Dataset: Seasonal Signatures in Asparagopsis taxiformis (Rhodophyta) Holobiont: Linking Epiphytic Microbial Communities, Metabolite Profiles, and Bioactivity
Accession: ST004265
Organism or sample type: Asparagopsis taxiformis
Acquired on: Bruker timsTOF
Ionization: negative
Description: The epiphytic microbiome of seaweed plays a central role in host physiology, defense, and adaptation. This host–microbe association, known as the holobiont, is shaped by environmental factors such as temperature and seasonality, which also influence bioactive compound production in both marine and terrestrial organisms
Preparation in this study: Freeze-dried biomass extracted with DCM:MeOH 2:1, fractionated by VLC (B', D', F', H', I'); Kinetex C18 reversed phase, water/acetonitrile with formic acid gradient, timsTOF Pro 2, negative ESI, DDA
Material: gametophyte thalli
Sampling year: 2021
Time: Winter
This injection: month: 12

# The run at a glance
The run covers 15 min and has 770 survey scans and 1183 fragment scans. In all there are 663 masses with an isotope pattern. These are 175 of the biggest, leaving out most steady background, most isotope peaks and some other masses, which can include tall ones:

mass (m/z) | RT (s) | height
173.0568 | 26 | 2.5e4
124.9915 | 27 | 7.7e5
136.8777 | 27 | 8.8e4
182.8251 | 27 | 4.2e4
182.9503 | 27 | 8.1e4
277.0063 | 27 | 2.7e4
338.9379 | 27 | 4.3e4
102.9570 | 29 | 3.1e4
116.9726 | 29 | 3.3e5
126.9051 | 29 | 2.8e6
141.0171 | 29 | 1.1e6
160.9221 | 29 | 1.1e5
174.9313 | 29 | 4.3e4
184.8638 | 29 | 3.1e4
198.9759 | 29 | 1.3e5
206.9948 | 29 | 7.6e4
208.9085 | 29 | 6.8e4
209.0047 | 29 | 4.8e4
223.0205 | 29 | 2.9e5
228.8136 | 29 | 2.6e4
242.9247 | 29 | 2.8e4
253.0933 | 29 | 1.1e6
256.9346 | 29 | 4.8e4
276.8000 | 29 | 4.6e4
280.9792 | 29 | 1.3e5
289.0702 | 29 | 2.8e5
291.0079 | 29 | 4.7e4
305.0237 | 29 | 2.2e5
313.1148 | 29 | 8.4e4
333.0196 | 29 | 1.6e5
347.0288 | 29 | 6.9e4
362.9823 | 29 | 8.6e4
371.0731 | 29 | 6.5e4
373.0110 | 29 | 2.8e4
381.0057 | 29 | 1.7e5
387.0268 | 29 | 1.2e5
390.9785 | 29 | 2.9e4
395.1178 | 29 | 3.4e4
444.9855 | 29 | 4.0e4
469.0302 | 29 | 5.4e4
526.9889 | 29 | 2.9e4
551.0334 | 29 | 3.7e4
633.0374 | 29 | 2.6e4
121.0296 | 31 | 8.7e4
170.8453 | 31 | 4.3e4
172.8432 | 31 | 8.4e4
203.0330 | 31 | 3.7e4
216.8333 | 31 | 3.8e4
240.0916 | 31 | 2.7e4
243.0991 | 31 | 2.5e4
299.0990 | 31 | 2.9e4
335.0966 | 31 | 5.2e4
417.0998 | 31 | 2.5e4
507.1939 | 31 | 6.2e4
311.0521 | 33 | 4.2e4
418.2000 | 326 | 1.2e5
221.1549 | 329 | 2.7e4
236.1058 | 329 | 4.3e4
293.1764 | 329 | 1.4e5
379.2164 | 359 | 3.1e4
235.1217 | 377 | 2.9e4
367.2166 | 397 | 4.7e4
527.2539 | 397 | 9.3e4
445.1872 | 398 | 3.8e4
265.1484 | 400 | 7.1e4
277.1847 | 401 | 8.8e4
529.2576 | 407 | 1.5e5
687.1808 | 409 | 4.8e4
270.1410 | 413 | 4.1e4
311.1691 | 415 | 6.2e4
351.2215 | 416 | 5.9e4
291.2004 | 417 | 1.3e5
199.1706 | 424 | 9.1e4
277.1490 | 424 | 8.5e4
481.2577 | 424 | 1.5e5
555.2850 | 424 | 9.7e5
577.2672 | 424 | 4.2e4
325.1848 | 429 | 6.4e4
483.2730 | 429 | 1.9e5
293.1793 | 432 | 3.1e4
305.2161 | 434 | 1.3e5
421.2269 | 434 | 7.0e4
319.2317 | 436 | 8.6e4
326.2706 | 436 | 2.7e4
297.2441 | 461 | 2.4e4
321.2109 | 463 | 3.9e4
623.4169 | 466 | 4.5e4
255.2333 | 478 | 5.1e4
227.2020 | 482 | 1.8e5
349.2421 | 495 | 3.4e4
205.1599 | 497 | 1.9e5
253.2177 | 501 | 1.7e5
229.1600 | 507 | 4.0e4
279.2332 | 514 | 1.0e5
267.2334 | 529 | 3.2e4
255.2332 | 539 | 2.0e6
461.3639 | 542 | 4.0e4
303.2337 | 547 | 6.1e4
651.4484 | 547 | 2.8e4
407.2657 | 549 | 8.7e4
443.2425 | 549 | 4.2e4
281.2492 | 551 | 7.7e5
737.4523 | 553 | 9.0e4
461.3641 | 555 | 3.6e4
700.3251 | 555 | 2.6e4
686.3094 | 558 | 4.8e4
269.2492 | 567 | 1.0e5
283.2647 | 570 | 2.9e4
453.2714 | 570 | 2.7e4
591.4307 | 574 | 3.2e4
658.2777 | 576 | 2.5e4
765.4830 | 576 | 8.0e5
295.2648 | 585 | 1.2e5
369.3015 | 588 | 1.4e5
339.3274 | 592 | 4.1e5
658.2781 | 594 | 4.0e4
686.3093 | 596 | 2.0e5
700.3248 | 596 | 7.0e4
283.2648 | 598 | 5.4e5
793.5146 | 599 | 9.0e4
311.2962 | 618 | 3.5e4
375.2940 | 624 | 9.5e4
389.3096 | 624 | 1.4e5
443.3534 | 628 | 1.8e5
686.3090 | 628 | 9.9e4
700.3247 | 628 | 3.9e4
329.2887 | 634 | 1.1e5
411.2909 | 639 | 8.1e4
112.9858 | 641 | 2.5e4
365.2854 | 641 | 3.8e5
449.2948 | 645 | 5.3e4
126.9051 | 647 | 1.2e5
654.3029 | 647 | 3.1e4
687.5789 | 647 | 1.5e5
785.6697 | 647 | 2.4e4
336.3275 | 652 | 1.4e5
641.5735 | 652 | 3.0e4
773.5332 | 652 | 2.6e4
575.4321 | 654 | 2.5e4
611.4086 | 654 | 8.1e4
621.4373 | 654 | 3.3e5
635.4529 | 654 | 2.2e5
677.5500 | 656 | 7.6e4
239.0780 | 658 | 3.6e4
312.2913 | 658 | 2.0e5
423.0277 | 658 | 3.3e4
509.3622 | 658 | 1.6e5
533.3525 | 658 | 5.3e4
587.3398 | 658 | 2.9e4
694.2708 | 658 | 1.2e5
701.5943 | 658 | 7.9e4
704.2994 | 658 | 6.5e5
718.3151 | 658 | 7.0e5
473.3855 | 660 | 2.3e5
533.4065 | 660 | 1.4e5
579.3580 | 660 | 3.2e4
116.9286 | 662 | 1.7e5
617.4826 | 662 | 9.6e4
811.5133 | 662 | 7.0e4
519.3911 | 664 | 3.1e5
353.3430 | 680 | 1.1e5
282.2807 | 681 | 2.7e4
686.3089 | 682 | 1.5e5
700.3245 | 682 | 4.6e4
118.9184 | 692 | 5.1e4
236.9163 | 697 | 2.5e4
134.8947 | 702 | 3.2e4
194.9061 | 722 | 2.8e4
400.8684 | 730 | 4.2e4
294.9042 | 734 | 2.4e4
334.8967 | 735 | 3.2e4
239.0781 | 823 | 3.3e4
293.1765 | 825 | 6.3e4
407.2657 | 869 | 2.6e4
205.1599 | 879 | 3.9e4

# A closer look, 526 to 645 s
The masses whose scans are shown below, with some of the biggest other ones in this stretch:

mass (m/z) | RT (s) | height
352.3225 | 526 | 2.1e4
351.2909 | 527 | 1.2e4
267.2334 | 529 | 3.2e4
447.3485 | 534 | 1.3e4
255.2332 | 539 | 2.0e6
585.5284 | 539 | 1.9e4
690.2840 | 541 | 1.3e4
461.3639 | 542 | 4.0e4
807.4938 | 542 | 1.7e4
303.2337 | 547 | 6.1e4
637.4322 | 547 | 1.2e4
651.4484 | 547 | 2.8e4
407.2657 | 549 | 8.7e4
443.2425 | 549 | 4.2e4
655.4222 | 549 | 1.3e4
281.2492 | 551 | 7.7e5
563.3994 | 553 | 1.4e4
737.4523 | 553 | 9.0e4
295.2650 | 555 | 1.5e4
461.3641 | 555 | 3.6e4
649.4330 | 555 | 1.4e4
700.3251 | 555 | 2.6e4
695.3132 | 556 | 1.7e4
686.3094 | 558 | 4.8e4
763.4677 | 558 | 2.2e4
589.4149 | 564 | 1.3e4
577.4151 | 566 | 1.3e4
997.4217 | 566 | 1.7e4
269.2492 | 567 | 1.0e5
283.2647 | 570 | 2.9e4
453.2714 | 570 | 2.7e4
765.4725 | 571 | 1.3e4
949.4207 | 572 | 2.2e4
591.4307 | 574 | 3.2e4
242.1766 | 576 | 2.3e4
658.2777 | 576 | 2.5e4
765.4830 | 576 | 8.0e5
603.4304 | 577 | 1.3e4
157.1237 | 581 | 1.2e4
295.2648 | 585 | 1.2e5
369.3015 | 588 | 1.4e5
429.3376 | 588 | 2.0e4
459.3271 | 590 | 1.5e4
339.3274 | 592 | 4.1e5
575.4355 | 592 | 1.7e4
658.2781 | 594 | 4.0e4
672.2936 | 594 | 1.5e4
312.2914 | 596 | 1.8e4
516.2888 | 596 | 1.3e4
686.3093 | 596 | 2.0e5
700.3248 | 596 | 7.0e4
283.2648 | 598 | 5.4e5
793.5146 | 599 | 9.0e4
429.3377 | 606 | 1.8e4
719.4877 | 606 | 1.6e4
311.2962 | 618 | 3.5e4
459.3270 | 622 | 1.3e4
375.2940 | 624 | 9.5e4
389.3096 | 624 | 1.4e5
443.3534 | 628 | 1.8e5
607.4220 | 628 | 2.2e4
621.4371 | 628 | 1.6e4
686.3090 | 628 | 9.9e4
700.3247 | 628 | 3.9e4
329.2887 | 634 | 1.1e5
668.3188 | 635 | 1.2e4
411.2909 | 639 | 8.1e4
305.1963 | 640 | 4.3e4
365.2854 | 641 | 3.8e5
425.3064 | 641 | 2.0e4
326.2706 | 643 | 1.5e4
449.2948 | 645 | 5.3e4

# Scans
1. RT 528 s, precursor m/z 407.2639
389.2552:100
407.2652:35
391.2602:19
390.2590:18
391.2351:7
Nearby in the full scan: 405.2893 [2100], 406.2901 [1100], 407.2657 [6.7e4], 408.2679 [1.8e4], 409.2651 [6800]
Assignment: Ion formula probably C20H39O8-. This scan alone may not settle the call. (p = 0.82).
Peak assignments: m/z 407.2652 C20H39O8- (precursor) | m/z 391.2351 C19H35O8- | m/z 389.2552 C20H37O7-

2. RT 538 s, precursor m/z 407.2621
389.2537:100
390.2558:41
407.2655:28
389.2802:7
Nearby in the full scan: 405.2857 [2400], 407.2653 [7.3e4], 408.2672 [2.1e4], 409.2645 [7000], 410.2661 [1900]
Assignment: Ion formula probably C24H39O3S-. This scan alone may not settle the call. (p = 0.81).
Peak assignments: m/z 407.2655 C24H39O3S- (precursor) | m/z 389.2537 C24H37O2S-

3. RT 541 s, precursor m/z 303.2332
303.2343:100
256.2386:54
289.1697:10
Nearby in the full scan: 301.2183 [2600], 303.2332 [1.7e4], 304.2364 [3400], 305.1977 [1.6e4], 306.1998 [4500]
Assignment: Ion formula probably C20H31O2-. This scan alone may not settle the call.

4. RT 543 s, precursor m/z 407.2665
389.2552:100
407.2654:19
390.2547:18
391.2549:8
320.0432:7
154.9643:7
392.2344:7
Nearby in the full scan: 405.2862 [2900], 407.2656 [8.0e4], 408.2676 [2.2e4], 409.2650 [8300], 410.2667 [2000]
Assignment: Composition C20H39O8-; not identified further. This scan alone may not settle the call. (p = 0.91).
Peak assignments: m/z 407.2654 C20H39O8- (precursor) | m/z 389.2552 C20H37O7-

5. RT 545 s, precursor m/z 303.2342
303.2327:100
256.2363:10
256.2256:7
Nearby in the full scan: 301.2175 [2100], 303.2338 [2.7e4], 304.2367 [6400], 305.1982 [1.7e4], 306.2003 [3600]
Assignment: Ion formula probably C20H31O2-. This scan alone may not settle the call.

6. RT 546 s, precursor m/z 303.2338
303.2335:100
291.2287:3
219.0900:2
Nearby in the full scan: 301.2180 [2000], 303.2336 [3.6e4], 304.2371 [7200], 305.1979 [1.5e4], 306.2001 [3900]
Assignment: Ion formula probably C20H31O2-. This scan alone may not settle the call.

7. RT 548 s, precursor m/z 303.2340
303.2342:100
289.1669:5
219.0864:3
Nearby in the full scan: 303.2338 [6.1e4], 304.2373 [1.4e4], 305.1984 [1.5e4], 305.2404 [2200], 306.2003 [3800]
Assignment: Ion formula probably C20H31O2-.

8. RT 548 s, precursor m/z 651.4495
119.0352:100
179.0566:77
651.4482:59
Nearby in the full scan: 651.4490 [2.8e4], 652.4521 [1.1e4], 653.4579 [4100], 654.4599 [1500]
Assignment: Ion formula probably C37H63O9-. This scan alone may not settle the call. (p = 0.74).
Peak assignments: m/z 651.4482 C37H63O9- (precursor) | m/z 179.0566 C6H11O6- | m/z 119.0352 C4H7O4-

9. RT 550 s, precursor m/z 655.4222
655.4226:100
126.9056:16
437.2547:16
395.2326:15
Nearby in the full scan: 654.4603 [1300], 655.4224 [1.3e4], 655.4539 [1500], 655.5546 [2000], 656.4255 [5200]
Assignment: Composition C39H59O8-; not identified further. This scan alone may not settle the call.

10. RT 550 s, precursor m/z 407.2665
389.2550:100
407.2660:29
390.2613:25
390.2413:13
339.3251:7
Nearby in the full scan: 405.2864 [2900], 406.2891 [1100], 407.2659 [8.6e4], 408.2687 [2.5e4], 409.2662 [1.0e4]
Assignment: Composition C20H39O8-; not identified further. This scan alone may not settle the call. (p = 0.91).
Peak assignments: m/z 407.2660 C20H39O8- (precursor) | m/z 389.2550 C20H37O7-

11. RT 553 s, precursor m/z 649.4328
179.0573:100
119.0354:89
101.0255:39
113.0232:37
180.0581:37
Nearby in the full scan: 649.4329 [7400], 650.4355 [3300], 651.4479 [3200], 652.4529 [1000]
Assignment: Composition C37H61O9-; not identified further. This scan alone may not settle the call.

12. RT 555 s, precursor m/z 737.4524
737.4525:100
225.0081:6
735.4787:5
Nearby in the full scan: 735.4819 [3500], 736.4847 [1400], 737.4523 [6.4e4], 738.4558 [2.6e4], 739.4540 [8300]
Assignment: Probably SQDG 28:0, C37H70O12S, as [M-H]-. (p = 0.72).
Peak assignments: m/z 737.4525 C37H69O12S- (precursor) | m/z 225.0081 C6H9O7S-

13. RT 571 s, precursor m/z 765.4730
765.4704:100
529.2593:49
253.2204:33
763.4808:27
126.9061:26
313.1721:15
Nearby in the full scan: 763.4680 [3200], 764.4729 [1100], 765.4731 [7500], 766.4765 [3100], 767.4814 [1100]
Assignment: C42H70O10P-; most likely C42H71O10P as [M-H]-. No structure assigned.

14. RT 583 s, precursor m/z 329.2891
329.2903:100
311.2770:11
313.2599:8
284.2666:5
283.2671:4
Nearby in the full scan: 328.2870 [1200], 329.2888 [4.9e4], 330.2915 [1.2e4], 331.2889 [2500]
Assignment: Ion formula probably C20H41OS-. This scan alone may not settle the call.

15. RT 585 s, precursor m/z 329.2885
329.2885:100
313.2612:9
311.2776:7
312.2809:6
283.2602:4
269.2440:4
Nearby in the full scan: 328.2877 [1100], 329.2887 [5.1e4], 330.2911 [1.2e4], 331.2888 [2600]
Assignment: Ion formula probably C20H41OS-. This scan alone may not settle the call.

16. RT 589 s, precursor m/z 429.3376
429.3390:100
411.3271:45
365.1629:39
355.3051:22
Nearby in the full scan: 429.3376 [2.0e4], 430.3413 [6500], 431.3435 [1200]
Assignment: C28H45O3-; most likely C28H46O3 as [M-H]-. No structure assigned.

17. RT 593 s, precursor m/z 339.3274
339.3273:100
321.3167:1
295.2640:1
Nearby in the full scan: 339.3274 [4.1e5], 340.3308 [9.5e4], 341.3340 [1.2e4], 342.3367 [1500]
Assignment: C22H43O2-; most likely C22H44O2 as [M-H]-. No structure assigned. This scan alone may not settle the call. (p = 0.78).
Peak assignments: m/z 339.3273 C22H43O2- (precursor) | m/z 321.3167 C22H41O- | m/z 295.2640 C19H35O2-
Ranked candidates for C22H44O2 [M-H]-: behenic-acid, CCCCCCCCCCCCCCCCCCCCCC(=O)O (0.39) | not listed (0.61)

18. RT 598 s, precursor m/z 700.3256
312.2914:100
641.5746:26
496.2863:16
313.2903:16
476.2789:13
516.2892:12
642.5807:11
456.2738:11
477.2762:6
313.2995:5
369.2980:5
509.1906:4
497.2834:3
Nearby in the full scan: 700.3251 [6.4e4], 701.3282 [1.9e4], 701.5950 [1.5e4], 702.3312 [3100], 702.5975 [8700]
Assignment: No confident formula. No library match.

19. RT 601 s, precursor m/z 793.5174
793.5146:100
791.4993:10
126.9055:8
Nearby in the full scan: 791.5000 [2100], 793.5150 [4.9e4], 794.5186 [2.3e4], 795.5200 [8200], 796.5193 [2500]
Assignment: Ion formula probably C41H77O12S-. This scan alone may not settle the call.

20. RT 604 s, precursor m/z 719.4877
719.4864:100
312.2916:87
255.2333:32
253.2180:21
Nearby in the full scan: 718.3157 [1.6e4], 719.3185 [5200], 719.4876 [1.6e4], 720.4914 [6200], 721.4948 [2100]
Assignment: Composition C38H72O10P-; not identified further. This scan alone may not settle the call.

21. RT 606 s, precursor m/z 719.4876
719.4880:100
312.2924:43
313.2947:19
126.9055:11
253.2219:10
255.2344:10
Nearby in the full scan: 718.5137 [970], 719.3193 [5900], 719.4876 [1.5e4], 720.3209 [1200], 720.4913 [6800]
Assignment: Composition C38H72O10P-; not identified further. This scan alone may not settle the call.

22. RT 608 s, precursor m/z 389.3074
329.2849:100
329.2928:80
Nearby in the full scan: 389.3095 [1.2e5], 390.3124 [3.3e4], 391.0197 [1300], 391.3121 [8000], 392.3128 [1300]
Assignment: Ion formula probably C25H41O3-. This scan alone may not settle the call. (p = 0.84).
Peak assignments: m/z 329.2849 C23H37O-

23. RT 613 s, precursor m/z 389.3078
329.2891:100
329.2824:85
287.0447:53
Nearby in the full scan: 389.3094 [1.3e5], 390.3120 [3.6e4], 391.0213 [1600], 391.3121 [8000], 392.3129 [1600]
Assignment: Composition C25H41O3-; not identified further. This scan alone may not settle the call. Much of the strong signal is not assigned to this ion.

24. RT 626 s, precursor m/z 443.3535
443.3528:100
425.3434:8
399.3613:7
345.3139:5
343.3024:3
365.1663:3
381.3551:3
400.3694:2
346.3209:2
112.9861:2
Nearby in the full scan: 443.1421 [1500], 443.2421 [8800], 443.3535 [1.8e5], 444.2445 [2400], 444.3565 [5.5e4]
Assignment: Composition C29H47O3-; not identified further. This scan alone may not settle the call.

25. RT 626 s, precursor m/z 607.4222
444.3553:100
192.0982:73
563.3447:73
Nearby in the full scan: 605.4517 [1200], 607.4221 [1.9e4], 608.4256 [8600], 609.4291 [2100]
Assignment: Ion formula probably C35H59O8-. This scan alone may not settle the call. Much of the strong signal is not assigned to this ion.

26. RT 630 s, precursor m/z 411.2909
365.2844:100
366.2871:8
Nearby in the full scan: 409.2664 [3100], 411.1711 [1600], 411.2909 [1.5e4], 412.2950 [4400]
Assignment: Composition C27H39O3-; not identified further. This scan alone may not settle the call. (p = 0.97).
Peak assignments: m/z 365.2844 C26H37O-

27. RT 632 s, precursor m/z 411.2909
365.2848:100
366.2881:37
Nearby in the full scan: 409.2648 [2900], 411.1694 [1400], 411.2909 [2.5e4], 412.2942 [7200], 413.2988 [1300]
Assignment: Composition C27H39O3-; not identified further. This scan alone may not settle the call. (p = 0.97).
Peak assignments: m/z 365.2848 C26H37O-

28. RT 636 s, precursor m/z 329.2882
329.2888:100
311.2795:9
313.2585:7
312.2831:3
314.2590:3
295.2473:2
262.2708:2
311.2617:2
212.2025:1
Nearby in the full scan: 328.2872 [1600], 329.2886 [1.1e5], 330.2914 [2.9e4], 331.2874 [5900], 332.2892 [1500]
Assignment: Ion formula probably C19H38NO3-. What was isolated is the M+1 isotope of that ion.

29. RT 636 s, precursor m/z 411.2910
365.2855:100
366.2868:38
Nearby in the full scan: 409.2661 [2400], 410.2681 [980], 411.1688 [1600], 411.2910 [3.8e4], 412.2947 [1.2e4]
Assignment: Composition C27H39O3-; not identified further. This scan alone may not settle the call. (p = 0.97).
Peak assignments: m/z 365.2855 C26H37O-

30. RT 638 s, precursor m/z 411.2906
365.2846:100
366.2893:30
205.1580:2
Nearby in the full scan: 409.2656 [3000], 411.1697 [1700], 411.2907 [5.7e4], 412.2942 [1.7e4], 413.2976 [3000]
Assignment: Composition C27H39O3-; not identified further. This scan alone may not settle the call. (p = 0.97).
Peak assignments: m/z 365.2846 C26H37O-

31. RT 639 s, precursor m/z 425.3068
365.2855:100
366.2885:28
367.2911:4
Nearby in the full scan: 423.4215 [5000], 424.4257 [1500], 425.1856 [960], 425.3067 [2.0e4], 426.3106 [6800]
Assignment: Ion formula probably C28H41O3-. (p = 0.66).
Peak assignments: m/z 365.2855 C26H37O-

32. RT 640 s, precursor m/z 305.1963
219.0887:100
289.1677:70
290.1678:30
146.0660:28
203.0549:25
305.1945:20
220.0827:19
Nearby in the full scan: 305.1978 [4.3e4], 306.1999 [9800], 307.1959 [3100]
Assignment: Ion formula probably C15H29O6-. This scan alone may not settle the call.

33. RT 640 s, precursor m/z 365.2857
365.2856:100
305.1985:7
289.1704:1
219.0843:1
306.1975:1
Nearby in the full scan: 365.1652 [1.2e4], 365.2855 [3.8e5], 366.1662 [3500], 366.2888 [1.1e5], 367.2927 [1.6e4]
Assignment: Ion formula probably C26H37O-. This ion alone may not settle the call.

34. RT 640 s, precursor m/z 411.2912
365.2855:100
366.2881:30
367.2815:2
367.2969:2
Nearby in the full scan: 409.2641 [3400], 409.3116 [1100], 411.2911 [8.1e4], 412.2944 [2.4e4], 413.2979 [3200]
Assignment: Composition C27H39O3-; not identified further. This scan alone may not settle the call. (p = 0.97).
Peak assignments: m/z 365.2855 C26H37O-

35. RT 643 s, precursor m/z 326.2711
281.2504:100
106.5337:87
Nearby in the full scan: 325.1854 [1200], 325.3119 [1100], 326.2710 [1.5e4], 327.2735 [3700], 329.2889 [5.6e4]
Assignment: Composition C19H36NO3-; not identified further. This scan alone may not settle the call.

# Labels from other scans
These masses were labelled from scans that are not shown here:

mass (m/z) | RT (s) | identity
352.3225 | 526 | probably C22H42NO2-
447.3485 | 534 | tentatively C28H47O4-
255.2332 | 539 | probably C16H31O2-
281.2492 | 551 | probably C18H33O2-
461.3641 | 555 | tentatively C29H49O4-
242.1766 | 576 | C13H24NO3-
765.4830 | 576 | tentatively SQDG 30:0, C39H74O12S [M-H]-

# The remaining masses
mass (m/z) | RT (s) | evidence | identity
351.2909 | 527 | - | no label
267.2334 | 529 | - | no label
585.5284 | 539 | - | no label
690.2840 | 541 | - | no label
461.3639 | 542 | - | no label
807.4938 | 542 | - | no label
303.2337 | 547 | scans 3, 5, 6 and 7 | tentatively C20H31O2-
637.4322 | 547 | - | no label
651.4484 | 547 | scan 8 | tentatively C37H63O9-
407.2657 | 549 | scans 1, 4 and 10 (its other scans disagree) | tentatively C20H39O8-
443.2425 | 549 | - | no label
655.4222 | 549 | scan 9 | probably C39H59O8-
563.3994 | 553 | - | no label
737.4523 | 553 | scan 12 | likely SQDG 28:0, C37H70O12S [M-H]-
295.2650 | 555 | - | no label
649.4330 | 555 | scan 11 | probably C37H61O9-
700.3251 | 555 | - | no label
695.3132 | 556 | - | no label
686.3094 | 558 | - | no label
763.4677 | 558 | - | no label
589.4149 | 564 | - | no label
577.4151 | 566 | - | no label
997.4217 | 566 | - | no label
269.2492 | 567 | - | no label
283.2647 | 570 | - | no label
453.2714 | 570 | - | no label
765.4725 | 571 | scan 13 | probably C42H71O10P [M-H]-
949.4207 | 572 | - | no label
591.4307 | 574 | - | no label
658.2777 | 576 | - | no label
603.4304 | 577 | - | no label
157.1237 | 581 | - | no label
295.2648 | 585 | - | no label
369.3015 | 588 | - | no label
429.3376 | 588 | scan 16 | probably C28H46O3 [M-H]-
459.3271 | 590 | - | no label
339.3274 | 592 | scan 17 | probably C22H44O2 [M-H]-
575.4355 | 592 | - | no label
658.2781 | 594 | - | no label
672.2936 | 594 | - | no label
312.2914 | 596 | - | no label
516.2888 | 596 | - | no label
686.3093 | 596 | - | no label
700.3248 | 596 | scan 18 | no label
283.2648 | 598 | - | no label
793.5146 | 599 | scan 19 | tentatively C41H77O12S-
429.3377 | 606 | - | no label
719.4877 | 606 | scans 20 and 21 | probably C38H72O10P-
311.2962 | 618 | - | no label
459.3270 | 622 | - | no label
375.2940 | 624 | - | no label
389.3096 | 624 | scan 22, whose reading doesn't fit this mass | no label
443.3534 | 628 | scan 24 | probably C29H47O3-
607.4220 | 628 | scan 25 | tentatively C35H59O8- (the spectrum may be mixed)
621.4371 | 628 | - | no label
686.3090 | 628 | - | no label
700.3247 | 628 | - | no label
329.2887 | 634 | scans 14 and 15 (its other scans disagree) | tentatively C20H41OS-
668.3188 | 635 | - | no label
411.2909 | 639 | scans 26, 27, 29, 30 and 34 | probably C27H39O3-
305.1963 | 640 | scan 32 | tentatively C15H29O6-
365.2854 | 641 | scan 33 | tentatively C26H37O-
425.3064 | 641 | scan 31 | tentatively C28H41O3-
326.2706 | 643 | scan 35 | probably C19H36NO3-
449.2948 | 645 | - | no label